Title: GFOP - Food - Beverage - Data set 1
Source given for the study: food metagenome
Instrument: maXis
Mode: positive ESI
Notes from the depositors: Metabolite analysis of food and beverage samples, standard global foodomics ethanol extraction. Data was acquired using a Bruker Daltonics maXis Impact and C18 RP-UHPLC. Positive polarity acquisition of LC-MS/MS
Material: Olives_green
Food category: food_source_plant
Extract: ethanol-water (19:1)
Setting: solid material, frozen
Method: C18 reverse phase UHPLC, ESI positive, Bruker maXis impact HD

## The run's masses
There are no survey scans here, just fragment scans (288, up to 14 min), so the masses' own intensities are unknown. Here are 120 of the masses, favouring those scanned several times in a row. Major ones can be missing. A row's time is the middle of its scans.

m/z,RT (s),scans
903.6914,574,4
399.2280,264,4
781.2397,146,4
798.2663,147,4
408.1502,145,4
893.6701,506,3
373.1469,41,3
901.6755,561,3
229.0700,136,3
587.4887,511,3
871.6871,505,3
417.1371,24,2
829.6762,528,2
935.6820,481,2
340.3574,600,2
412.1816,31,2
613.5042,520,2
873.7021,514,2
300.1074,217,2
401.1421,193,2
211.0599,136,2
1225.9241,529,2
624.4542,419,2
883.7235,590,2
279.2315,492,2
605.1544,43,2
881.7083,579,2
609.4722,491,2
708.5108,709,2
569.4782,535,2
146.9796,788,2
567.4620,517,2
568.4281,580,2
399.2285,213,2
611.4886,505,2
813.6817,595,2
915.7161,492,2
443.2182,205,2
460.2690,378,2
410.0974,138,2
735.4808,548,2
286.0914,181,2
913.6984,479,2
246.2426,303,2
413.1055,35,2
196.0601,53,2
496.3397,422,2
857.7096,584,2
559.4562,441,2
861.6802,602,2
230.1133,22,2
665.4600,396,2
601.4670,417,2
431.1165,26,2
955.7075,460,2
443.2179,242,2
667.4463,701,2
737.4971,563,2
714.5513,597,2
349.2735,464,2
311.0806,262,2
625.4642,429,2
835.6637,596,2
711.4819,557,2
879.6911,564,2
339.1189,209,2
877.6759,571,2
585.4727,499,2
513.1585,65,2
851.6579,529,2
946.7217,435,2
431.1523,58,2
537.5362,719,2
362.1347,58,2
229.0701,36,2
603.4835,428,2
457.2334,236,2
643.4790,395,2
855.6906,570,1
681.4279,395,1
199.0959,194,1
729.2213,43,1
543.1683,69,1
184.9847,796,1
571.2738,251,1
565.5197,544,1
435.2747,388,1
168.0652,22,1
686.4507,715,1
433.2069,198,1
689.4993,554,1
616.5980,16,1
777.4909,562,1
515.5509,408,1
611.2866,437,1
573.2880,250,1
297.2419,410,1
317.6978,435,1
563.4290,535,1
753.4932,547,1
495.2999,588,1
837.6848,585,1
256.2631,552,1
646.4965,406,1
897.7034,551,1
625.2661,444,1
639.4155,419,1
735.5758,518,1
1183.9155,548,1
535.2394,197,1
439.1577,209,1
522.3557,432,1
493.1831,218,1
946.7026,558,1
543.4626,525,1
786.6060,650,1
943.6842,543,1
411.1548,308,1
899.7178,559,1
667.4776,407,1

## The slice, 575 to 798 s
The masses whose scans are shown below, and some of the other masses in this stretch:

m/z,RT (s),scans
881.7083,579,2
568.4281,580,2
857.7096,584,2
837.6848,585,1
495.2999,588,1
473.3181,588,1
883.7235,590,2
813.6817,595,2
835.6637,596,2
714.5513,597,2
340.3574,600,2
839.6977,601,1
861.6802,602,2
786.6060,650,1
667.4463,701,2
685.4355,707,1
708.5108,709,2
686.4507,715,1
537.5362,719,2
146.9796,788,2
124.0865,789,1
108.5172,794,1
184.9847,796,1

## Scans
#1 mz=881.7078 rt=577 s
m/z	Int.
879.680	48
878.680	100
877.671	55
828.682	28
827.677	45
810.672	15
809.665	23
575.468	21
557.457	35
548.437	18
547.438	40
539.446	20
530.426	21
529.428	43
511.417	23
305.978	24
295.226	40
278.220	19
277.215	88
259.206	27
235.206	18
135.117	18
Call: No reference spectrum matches. No confident formula. Neutral losses: 3 H2O to 827.677. Fragments with one fitting formula: 135.117 C10H15+.

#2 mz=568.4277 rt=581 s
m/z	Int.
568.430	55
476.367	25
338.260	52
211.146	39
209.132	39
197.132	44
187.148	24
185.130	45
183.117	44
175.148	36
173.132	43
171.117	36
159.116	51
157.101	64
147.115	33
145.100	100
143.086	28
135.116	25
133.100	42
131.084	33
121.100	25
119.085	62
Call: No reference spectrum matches. No confident formula. Fragments with one fitting formula: 173.132 C13H17+, 171.117 C13H15+, 159.116 C12H15+, 157.101 C12H13+, 145.100 C11H13+, 143.086 C11H11+, 135.116 C10H15+, 119.085 C9H11+.

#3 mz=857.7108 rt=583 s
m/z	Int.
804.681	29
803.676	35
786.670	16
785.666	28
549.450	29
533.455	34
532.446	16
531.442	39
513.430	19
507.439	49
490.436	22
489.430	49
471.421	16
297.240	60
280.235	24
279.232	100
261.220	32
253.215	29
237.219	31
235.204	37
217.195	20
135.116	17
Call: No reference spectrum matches. No confident formula. Neutral losses: 3 H2O to 803.676. Fragments with one fitting formula: 135.116 C10H15+.

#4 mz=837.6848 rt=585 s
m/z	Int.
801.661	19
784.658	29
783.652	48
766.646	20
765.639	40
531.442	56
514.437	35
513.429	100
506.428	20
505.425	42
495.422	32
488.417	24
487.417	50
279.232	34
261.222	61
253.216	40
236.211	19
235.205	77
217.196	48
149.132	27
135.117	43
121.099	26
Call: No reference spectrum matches. No confident formula. Neutral losses: 2 H2O to 801.661, 3 H2O to 783.652. Fragments with one fitting formula: 149.132 C11H17+, 135.117 C10H15+.

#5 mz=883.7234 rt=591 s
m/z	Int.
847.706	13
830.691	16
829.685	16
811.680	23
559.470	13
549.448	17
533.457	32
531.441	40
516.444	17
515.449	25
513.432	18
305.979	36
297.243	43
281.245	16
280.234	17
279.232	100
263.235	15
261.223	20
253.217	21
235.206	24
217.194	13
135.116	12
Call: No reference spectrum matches. No confident formula. Neutral losses: 3 H2O to 829.685.

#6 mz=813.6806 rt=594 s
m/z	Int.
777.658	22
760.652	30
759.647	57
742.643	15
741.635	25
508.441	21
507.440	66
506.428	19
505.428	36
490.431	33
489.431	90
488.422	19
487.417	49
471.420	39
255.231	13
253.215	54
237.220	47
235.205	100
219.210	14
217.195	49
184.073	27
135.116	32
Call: Best ion formula, uncertain: C47H94N2O6P+. This scan alone may not settle the call.
Peak assignments: m/z 135.116 C10H15+ | m/z 184.073 C5H15NO4P+ | m/z 217.195 C16H25+ | m/z 219.210 C16H27+ | m/z 235.205 C16H27O+ | m/z 237.220 C16H29O+ | m/z 253.215 C16H29O2+ | m/z 255.231 C16H31O2+ | m/z 489.431 C32H57O3+ | m/z 742.643 C44H89NO5P+ (C3H5NO lost) | m/z 760.652 C44H91NO6P+ (C3H3N lost) | m/z 777.658 C47H90N2O4P+ (2 H2O lost)

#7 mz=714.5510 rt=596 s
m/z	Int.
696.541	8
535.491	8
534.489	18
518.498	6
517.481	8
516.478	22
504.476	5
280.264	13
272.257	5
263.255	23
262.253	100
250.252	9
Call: Tentatively the lipid HexCer 34:2;O3 (C40H75NO9, [M+H]+).
Peak assignments: m/z 250.252 C17H32N+ | m/z 262.253 C18H32N+ | m/z 272.257 C16H34NO2+ | m/z 280.264 C18H34NO+ | m/z 504.476 C33H62NO2+ | m/z 516.478 C34H62NO2+ | m/z 534.489 C34H64NO3+ | m/z 696.541 C40H74NO8+ (H2O lost)

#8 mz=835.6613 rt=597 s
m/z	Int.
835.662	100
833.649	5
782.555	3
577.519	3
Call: Best ion formula, uncertain: C47H93N2NaO6P+. This scan alone may not settle the call.

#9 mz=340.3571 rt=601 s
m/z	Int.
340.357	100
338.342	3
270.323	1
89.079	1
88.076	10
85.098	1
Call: Composition C22H46NO+; not identified further. This scan alone may not settle the call.
Peak assignments: m/z 88.076 C4H10NO+ | m/z 340.357 C22H46NO+ (precursor)
Candidates for C22H45NO [M+H]+, with the chance of each: Docosanamide, CCCCCCCCCCCCCCCCCCCCCC(N)=O (12%) | 4-octadecylmorpholine, CCCCCCCCCCCCCCCCCCN1CCOCC1 (3%) | something else (85%)

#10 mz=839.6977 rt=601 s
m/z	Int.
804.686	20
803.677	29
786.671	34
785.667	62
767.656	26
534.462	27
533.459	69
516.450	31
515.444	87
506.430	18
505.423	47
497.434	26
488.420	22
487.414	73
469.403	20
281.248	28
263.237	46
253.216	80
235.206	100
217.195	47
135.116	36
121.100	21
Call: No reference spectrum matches. No confident formula. Neutral losses: 2 H2O to 803.677, 3 H2O to 785.667. Fragments with one fitting formula: 135.116 C10H15+.

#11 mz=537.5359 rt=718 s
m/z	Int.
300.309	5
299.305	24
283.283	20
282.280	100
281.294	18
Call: [M+H]+ of C34H68N2O2; a weak lead is N-[2-(hexadecanoylamino)ethyl]hexadecanamide, CCCCCCCCCCCCCCCC(=O)NCCNC(=O)CCCCCCCCCCCCCCC or something close to it. Class: Fatty Acyls.
Peak assignments: m/z 281.294 C18H37N2+ | m/z 282.280 C18H36NO+ | m/z 299.305 C18H39N2O+

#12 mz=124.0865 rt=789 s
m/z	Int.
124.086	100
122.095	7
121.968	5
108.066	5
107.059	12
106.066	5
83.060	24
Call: Composition C6H10N3+; not identified further. This scan alone may not settle the call.

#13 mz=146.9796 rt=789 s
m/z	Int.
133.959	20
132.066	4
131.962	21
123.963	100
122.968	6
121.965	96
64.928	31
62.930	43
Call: Reads as inorganic or metal-containing ion.

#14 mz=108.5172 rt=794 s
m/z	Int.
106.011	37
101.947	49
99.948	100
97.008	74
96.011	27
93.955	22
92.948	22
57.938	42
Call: Reads as inorganic or metal-containing ion. This scan alone may not settle the call.

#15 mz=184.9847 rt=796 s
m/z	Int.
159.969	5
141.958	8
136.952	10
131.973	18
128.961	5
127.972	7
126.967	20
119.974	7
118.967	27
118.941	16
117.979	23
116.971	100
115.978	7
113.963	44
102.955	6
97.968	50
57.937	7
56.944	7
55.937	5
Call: Reads as inorganic or metal-containing ion.

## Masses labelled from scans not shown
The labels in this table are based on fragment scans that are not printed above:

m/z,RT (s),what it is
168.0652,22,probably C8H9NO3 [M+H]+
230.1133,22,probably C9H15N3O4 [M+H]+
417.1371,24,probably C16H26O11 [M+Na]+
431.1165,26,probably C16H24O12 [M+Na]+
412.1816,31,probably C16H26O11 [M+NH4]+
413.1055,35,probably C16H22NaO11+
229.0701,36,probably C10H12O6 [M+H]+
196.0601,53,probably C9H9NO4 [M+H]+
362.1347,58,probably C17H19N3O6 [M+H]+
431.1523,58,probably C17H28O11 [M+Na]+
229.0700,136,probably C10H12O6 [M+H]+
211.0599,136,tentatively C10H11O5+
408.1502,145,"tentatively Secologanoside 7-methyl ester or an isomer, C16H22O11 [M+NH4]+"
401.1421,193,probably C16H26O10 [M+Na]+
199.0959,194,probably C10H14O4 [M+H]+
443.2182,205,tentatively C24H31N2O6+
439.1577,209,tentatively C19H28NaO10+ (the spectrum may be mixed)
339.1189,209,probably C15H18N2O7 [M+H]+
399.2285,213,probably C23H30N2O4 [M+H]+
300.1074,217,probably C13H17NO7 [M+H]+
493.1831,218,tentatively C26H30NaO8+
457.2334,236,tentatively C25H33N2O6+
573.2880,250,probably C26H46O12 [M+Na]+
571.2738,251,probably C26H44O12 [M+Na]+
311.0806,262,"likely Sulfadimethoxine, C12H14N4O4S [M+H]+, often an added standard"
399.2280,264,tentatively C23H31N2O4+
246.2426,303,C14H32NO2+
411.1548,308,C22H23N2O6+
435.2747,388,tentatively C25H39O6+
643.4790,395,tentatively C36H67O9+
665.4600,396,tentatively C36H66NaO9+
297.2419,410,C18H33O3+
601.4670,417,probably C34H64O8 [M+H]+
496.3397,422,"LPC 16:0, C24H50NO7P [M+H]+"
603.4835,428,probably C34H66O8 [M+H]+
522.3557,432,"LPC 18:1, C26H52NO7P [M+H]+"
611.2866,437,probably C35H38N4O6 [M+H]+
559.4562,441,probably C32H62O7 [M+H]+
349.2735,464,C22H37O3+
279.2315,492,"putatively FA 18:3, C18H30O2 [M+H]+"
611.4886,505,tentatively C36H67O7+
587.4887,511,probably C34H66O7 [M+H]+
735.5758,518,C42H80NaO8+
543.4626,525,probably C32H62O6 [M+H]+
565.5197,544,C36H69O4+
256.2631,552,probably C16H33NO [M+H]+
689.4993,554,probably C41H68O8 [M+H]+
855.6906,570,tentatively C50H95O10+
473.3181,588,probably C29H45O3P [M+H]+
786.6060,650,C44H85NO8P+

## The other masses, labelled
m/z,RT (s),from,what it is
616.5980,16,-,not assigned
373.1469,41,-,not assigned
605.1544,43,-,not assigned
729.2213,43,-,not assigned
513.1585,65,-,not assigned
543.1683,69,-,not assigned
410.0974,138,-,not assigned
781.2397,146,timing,probably [2M+H]+ of the molecule that gives 408.1502 (tentatively Secologanoside 7-methyl ester or an isomer)
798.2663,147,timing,probably [2M+NH4]+ of the molecule that gives 408.1502 (tentatively Secologanoside 7-methyl ester or an isomer)
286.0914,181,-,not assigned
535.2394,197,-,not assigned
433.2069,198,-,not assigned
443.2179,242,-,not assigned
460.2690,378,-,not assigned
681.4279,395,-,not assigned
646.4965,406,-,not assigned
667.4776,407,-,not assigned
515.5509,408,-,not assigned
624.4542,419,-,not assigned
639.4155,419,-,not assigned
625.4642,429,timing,probably [M+Na]+ of the molecule that gives 603.4835 (C34H66O8)
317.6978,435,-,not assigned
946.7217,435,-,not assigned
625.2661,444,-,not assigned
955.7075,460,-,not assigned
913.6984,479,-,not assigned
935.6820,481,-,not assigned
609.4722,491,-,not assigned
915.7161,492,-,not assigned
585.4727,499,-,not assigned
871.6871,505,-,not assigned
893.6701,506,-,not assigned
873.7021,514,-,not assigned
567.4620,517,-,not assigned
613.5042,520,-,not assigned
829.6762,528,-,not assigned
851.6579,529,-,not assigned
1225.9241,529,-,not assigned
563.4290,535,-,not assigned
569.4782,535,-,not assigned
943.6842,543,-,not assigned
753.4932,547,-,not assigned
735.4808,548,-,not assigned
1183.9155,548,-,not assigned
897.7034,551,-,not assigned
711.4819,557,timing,probably [M+Na]+ of the molecule that gives 689.4993 (C41H68O8)
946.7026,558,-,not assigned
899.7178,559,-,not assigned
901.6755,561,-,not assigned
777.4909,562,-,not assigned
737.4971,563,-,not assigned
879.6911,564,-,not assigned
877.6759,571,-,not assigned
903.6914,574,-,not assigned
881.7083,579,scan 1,not assigned
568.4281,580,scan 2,not assigned
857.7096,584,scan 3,not assigned
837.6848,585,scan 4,not assigned
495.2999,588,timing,probably [M+Na]+ of the molecule that gives 473.3181 (C29H45O3P)
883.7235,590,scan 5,not assigned
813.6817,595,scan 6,tentatively C47H94N2O6P+
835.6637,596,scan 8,tentatively C47H93N2NaO6P+
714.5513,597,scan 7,"tentatively HexCer 34:2;O3, C40H75NO9 [M+H]+"
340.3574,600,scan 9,probably C22H46NO+
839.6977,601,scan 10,not assigned
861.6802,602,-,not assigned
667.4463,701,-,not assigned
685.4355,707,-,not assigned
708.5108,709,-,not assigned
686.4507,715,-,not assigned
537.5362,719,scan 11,"tentatively N-[2-(hexadecanoylamino)ethyl]hexadecanamide or an isomer, C34H68N2O2 [M+H]+, usually a lab contaminant"
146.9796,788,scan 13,probably an inorganic or metal-containing ion
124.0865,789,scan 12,probably C6H10N3+
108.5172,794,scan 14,probably an inorganic or metal-containing ion
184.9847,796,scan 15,probably an inorganic or metal-containing ion

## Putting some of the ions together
- At 145 s, 3 masses probably come from one molecule, tentatively Secologanoside 7-methyl ester or an isomer (C16H22O11): 408.1502 [M+NH4]+, 781.2397 [2M+H]+ and 798.2663 [2M+NH4]+.
- At 428 s, 2 masses probably come from one molecule, C34H66O8: 603.4835 [M+H]+ and 625.4642 [M+Na]+.
- At 554 s, 2 masses probably come from one molecule, C41H68O8: 689.4993 [M+H]+ and 711.4819 [M+Na]+.
- At 588 s, 2 masses probably come from one molecule, C29H45O3P: 473.3181 [M+H]+ and 495.2999 [M+Na]+.